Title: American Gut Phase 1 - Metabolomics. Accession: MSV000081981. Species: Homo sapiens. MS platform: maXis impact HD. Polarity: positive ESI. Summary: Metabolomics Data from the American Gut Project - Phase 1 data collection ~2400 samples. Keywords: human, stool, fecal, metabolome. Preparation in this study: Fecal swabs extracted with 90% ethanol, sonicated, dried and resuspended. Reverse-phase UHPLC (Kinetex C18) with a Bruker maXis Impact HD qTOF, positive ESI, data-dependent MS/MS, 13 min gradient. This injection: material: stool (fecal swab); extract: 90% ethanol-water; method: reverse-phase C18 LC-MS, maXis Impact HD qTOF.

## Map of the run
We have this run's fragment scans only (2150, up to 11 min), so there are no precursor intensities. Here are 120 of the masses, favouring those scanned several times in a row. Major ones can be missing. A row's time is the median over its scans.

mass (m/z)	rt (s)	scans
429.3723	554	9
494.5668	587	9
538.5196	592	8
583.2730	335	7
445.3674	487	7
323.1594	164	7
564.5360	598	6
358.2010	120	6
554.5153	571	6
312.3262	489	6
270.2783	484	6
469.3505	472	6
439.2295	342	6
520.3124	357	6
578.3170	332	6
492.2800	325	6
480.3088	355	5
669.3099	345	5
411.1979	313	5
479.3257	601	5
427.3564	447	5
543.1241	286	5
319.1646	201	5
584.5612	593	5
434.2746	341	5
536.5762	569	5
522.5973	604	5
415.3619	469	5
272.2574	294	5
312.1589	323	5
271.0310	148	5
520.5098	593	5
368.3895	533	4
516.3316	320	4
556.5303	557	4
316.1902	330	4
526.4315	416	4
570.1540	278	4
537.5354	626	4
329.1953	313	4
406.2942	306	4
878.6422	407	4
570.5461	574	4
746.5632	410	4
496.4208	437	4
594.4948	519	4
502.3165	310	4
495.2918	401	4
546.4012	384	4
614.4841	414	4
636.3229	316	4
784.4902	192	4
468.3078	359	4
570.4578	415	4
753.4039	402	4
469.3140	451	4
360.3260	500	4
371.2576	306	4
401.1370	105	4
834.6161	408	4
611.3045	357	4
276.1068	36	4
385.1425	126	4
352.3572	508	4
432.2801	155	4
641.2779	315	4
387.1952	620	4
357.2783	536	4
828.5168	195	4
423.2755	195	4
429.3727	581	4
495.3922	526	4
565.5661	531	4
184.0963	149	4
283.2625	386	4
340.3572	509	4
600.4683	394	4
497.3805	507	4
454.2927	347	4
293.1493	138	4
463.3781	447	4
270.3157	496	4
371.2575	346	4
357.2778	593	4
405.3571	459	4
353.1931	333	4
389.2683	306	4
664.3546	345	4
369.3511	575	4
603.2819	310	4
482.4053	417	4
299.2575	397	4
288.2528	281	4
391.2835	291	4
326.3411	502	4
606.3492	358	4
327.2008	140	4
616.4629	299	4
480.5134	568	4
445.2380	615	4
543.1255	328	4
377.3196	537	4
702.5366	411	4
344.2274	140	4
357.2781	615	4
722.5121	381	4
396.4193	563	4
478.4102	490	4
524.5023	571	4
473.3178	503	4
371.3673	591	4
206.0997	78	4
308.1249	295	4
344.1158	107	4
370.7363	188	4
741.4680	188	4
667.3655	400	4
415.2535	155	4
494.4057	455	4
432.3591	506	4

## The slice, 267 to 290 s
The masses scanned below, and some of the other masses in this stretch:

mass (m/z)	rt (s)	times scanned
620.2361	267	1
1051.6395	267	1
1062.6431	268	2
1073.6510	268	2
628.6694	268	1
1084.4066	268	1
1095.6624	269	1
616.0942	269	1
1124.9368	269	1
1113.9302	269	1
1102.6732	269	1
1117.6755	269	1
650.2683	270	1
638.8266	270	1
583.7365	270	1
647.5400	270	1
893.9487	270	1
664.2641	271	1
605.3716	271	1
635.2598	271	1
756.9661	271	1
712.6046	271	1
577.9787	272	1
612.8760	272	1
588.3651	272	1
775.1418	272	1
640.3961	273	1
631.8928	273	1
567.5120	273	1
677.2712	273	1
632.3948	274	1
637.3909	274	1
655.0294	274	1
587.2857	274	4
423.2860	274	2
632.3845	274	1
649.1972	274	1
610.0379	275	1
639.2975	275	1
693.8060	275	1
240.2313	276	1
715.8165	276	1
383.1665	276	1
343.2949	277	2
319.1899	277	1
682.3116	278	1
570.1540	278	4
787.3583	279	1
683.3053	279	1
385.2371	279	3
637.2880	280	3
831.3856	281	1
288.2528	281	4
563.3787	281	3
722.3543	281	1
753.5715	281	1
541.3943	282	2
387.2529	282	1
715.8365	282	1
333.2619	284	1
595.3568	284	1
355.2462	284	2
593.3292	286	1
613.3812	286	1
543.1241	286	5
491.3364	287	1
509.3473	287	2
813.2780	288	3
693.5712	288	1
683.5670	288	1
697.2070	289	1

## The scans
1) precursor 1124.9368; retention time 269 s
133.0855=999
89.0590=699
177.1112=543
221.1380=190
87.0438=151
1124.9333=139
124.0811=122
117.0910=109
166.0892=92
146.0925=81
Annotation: Low-mass fragments fit 117.0910 C6H13O2+, 89.0590 C4H9O2+, 87.0438 C4H7O2+.

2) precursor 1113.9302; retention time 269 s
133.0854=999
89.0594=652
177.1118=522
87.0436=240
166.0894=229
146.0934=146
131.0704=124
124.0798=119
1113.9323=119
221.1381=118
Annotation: Low-mass fragments fit 89.0594 C4H9O2+, 87.0436 C4H7O2+.

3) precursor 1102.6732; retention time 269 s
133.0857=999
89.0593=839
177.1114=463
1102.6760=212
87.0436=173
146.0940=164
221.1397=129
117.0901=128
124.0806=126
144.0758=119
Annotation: Low-mass fragments fit 144.0758 C5H10N3O2+, 89.0593 C4H9O2+, 87.0436 C4H7O2+.

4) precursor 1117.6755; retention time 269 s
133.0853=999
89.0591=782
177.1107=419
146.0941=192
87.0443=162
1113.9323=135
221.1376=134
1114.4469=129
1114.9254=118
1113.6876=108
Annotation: Low-mass fragments fit 89.0591 C4H9O2+, 87.0443 C4H7O2+.

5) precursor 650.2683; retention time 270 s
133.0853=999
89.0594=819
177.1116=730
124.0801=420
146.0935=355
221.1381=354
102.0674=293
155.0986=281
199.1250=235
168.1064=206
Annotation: Low-mass fragments fit 89.0594 C4H9O2+.

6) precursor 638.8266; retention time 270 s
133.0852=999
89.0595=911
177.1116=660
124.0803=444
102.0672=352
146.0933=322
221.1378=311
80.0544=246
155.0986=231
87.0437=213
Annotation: Low-mass fragments fit 89.0595 C4H9O2+, 87.0437 C4H7O2+.

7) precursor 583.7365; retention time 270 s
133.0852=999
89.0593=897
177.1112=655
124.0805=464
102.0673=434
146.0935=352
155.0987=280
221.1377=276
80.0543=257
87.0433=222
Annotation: Low-mass fragments fit 89.0593 C4H9O2+, 87.0433 C4H7O2+.

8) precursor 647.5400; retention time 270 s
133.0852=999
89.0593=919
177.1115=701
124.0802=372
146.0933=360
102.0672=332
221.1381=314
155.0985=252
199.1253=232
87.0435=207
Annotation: Low-mass fragments fit 89.0593 C4H9O2+, 87.0435 C4H7O2+.

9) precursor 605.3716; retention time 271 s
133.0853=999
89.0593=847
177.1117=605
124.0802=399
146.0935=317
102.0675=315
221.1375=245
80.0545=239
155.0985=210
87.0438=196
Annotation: Tentative composition C27H57O14+. Estimated probability 0.68.
Chance of each structure for C27H56O14 [M+H]+:
  COCCOCCOCCOCCOCCOCCOCCOCCOCCOCCOCCOCCOCCO 0.39
  something else 0.61
Peak formulas, by exact mass:
  m/z 89.0593 C4H9O2+
  m/z 87.0438 C4H7O2+

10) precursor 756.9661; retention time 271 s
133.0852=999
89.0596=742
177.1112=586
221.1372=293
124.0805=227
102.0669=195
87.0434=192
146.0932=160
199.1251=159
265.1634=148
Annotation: Low-mass fragments fit 89.0596 C4H9O2+, 87.0434 C4H7O2+.

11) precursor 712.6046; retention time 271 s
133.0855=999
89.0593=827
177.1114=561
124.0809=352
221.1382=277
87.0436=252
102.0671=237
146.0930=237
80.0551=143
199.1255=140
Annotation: Low-mass fragments fit 89.0593 C4H9O2+, 87.0436 C4H7O2+.

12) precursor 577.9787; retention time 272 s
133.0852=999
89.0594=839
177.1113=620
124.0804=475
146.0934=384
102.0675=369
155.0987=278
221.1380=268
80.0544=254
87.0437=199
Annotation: Low-mass fragments fit 89.0594 C4H9O2+, 87.0437 C4H7O2+.

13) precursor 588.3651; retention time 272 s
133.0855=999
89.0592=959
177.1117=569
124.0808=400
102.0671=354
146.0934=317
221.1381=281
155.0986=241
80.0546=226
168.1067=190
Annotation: Low-mass fragments fit 89.0592 C4H9O2+.

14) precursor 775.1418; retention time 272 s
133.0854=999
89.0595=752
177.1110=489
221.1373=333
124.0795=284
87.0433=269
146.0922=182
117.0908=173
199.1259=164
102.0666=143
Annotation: Low-mass fragments fit 117.0908 C6H13O2+, 89.0595 C4H9O2+, 87.0433 C4H7O2+.

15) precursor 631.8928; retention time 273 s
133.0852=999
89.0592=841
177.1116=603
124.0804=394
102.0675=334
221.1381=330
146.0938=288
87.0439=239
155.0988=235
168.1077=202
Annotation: Low-mass fragments fit 89.0592 C4H9O2+, 87.0439 C4H7O2+.

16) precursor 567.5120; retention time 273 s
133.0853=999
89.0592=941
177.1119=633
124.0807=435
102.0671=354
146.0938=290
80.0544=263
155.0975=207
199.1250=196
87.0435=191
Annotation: Low-mass fragments fit 89.0592 C4H9O2+, 87.0435 C4H7O2+.

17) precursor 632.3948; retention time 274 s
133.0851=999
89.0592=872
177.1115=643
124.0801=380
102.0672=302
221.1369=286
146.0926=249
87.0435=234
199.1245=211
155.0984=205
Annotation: Low-mass fragments fit 89.0592 C4H9O2+, 87.0435 C4H7O2+.

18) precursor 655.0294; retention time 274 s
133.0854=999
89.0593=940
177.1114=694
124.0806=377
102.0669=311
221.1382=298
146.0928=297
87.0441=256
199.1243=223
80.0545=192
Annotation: Low-mass fragments fit 89.0593 C4H9O2+, 87.0441 C4H7O2+.

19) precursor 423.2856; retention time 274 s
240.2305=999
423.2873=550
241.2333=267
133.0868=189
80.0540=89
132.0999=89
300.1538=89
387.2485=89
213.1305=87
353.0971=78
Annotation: Likely CCCCCCCCCCCC(=O)NCCC[N+](C)(C)CC(O)CS(=O)(=O)[O-] or a close isomer (C20H42N2O5S, [M+H]+). This scan alone may not settle the call. Estimated probability 0.72.
Peak formulas, by exact mass:
  m/z 423.2873 precursor
  m/z 240.2305 C15H30NO+
  m/z 213.1305 C12H21OS+

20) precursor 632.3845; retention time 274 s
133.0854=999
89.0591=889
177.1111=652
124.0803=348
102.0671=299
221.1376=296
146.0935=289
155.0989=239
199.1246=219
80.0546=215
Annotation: Tentative composition C28H58NO14+. This spectrum alone may not be enough to confirm it. Estimated probability 0.52.
Chance of each structure for C28H54O14 [M+NH4]+:
  CCCCCC(=O)OCCOCCOCCOCCOCCOCCOCCOCCOCCOCCOCC(=O)O 0.25
  something else 0.75
Peak formulas, by exact mass:
  m/z 89.0591 C4H9O2+

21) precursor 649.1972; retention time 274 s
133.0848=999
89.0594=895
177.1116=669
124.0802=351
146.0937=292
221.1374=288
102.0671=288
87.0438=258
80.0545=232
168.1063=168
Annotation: Low-mass fragments fit 89.0594 C4H9O2+, 87.0438 C4H7O2+.

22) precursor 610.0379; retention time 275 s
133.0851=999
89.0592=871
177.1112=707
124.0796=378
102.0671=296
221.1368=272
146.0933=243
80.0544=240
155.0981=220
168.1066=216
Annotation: Low-mass fragments fit 89.0592 C4H9O2+.

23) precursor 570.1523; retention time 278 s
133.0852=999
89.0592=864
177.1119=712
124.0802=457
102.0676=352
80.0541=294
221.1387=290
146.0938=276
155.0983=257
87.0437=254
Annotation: Low-mass fragments fit 89.0592 C4H9O2+, 87.0437 C4H7O2+.

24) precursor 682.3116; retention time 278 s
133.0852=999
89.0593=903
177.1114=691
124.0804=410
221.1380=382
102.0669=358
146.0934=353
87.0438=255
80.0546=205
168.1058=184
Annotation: Low-mass fragments fit 89.0593 C4H9O2+, 87.0438 C4H7O2+.

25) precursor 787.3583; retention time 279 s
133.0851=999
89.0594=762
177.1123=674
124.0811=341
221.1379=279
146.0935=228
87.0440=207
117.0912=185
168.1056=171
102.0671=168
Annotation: Low-mass fragments fit 117.0912 C6H13O2+, 89.0594 C4H9O2+, 87.0440 C4H7O2+.

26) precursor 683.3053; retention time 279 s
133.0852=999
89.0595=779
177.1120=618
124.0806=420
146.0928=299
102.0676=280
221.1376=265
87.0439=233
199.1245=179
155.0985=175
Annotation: Low-mass fragments fit 89.0595 C4H9O2+, 87.0439 C4H7O2+.

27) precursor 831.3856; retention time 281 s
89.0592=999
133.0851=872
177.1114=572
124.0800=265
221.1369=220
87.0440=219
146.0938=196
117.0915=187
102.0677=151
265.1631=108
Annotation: Low-mass fragments fit 89.0592 C4H9O2+, 87.0440 C4H7O2+.

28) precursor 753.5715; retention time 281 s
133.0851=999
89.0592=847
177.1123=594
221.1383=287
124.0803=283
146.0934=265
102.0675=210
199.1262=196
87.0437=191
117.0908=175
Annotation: The ion is C40H81O12+. Estimated probability 0.92.
Chance of each structure for C40H82O13 [M+H-H2O]+:
  CCCCCCCCCCCCCCCCOCCOCCOCCOCCOCCOCCOCCOCCOCCOCCOCCOCCO 0.18
  something else 0.82
Peak formulas, by exact mass:
  m/z 117.0908 C6H13O2+
  m/z 89.0592 C4H9O2+
  m/z 87.0437 C4H7O2+

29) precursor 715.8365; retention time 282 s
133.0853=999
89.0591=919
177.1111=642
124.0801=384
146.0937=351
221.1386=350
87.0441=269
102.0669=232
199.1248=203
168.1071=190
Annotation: Low-mass fragments fit 89.0591 C4H9O2+, 87.0441 C4H7O2+.

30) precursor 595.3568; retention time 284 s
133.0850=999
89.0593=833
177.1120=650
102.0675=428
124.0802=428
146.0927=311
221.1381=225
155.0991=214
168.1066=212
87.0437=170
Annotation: Low-mass fragments fit 89.0593 C4H9O2+, 87.0437 C4H7O2+.

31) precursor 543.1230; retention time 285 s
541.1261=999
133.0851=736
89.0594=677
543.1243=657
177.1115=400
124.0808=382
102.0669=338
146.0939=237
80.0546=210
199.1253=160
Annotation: Low-mass fragments fit 89.0594 C4H9O2+.

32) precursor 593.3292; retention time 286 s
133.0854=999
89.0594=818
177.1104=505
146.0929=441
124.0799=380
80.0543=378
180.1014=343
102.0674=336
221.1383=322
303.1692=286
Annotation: Likely formula C33H44N4O6 ([M+H]+, ion C33H45N4O6+). This scan alone may not settle the call. Estimated probability 0.81.
Chance of each structure for C33H44N4O6 [M+H]+:
  Urobilinogen, CCC1=C(C)C(Cc2[nH]c(Cc3[nH]c(CC4NC(=O)C(C)=C4CC)c(C)c3CCC(=O)O)c(CCC(=O)O)c2C)NC1=O 0.34
  something else 0.66
Peak formulas, by exact mass:
  m/z 303.1692 C17H23N2O3+
  m/z 180.1014 C10H14NO2+

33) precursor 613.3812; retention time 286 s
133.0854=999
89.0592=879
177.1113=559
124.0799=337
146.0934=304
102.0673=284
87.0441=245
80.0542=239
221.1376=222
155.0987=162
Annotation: Low-mass fragments fit 89.0592 C4H9O2+, 87.0441 C4H7O2+.

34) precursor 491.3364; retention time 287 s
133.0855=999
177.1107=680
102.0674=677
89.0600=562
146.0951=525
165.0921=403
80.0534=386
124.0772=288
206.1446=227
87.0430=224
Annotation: Tentative composition C29H47O6+.

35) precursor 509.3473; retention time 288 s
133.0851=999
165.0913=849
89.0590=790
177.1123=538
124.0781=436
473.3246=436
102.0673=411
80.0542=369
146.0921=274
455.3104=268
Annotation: Tentative composition C29H49O7+. This scan alone may not settle the call. Estimated probability 0.82.
Peak formulas, by exact mass:
  m/z 473.3246 C29H45O5+

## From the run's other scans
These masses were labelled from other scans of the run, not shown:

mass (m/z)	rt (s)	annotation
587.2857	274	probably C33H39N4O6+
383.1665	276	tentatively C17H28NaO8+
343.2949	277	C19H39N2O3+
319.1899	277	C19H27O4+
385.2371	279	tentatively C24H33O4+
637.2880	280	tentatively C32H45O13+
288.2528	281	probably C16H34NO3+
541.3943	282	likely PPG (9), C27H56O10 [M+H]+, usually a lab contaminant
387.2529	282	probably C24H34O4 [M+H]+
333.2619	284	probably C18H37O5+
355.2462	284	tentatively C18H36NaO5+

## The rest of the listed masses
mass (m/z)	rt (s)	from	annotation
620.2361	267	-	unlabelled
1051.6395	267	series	likely a PEG-type polymer or detergent, in a series with steps of C2H4O
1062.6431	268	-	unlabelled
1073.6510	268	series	likely a PEG-type polymer or detergent, in a series with steps of C2H4O
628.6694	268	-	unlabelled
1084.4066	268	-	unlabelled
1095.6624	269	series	likely a PEG-type polymer or detergent, in a series with steps of C2H4O
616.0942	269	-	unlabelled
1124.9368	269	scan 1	unlabelled
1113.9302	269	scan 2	unlabelled
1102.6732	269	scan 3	unlabelled
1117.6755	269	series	likely a PEG-type polymer or detergent, in a series with steps of C2H4O
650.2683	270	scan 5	unlabelled
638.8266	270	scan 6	unlabelled
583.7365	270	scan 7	unlabelled
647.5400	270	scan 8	unlabelled
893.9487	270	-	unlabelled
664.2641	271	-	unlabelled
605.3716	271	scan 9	tentatively C27H57O14+
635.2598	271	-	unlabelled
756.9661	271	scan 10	unlabelled
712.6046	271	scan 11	unlabelled
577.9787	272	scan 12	unlabelled
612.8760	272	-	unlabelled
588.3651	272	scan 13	unlabelled
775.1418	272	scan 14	unlabelled
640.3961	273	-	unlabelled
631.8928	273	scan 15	unlabelled
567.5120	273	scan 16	unlabelled
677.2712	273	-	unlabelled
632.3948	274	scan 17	unlabelled
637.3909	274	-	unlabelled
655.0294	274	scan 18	unlabelled
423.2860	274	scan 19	likely CCCCCCCCCCCC(=O)NCCC[N+](C)(C)CC(O)CS(=O)(=O)[O-] or an isomer, C20H42N2O5S [M+H]+, usually a lab contaminant
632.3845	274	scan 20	tentatively C28H58NO14+
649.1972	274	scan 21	unlabelled
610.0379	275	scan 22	unlabelled
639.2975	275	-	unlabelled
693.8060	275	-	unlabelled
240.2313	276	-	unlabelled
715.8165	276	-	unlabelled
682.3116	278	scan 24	unlabelled
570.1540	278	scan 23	unlabelled
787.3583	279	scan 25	unlabelled
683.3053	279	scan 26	unlabelled
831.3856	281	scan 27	unlabelled
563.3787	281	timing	probably [M+Na]+ of the molecule that gives 541.3943 (likely PPG (9)), usually a lab contaminant
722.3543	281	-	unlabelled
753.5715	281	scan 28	C40H81O12+
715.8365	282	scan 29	unlabelled
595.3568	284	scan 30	unlabelled
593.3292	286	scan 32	probably C33H44N4O6 [M+H]+
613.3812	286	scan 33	unlabelled
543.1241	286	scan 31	unlabelled
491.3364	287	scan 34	tentatively C29H47O6+
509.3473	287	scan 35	tentatively C29H49O7+
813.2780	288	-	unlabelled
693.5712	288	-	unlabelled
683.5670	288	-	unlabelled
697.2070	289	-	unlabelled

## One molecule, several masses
- At 282 s, 2 masses probably come from one molecule, likely PPG (9) (C27H56O10), usually a lab contaminant: 541.3943 [M+H]+ and 563.3787 [M+Na]+.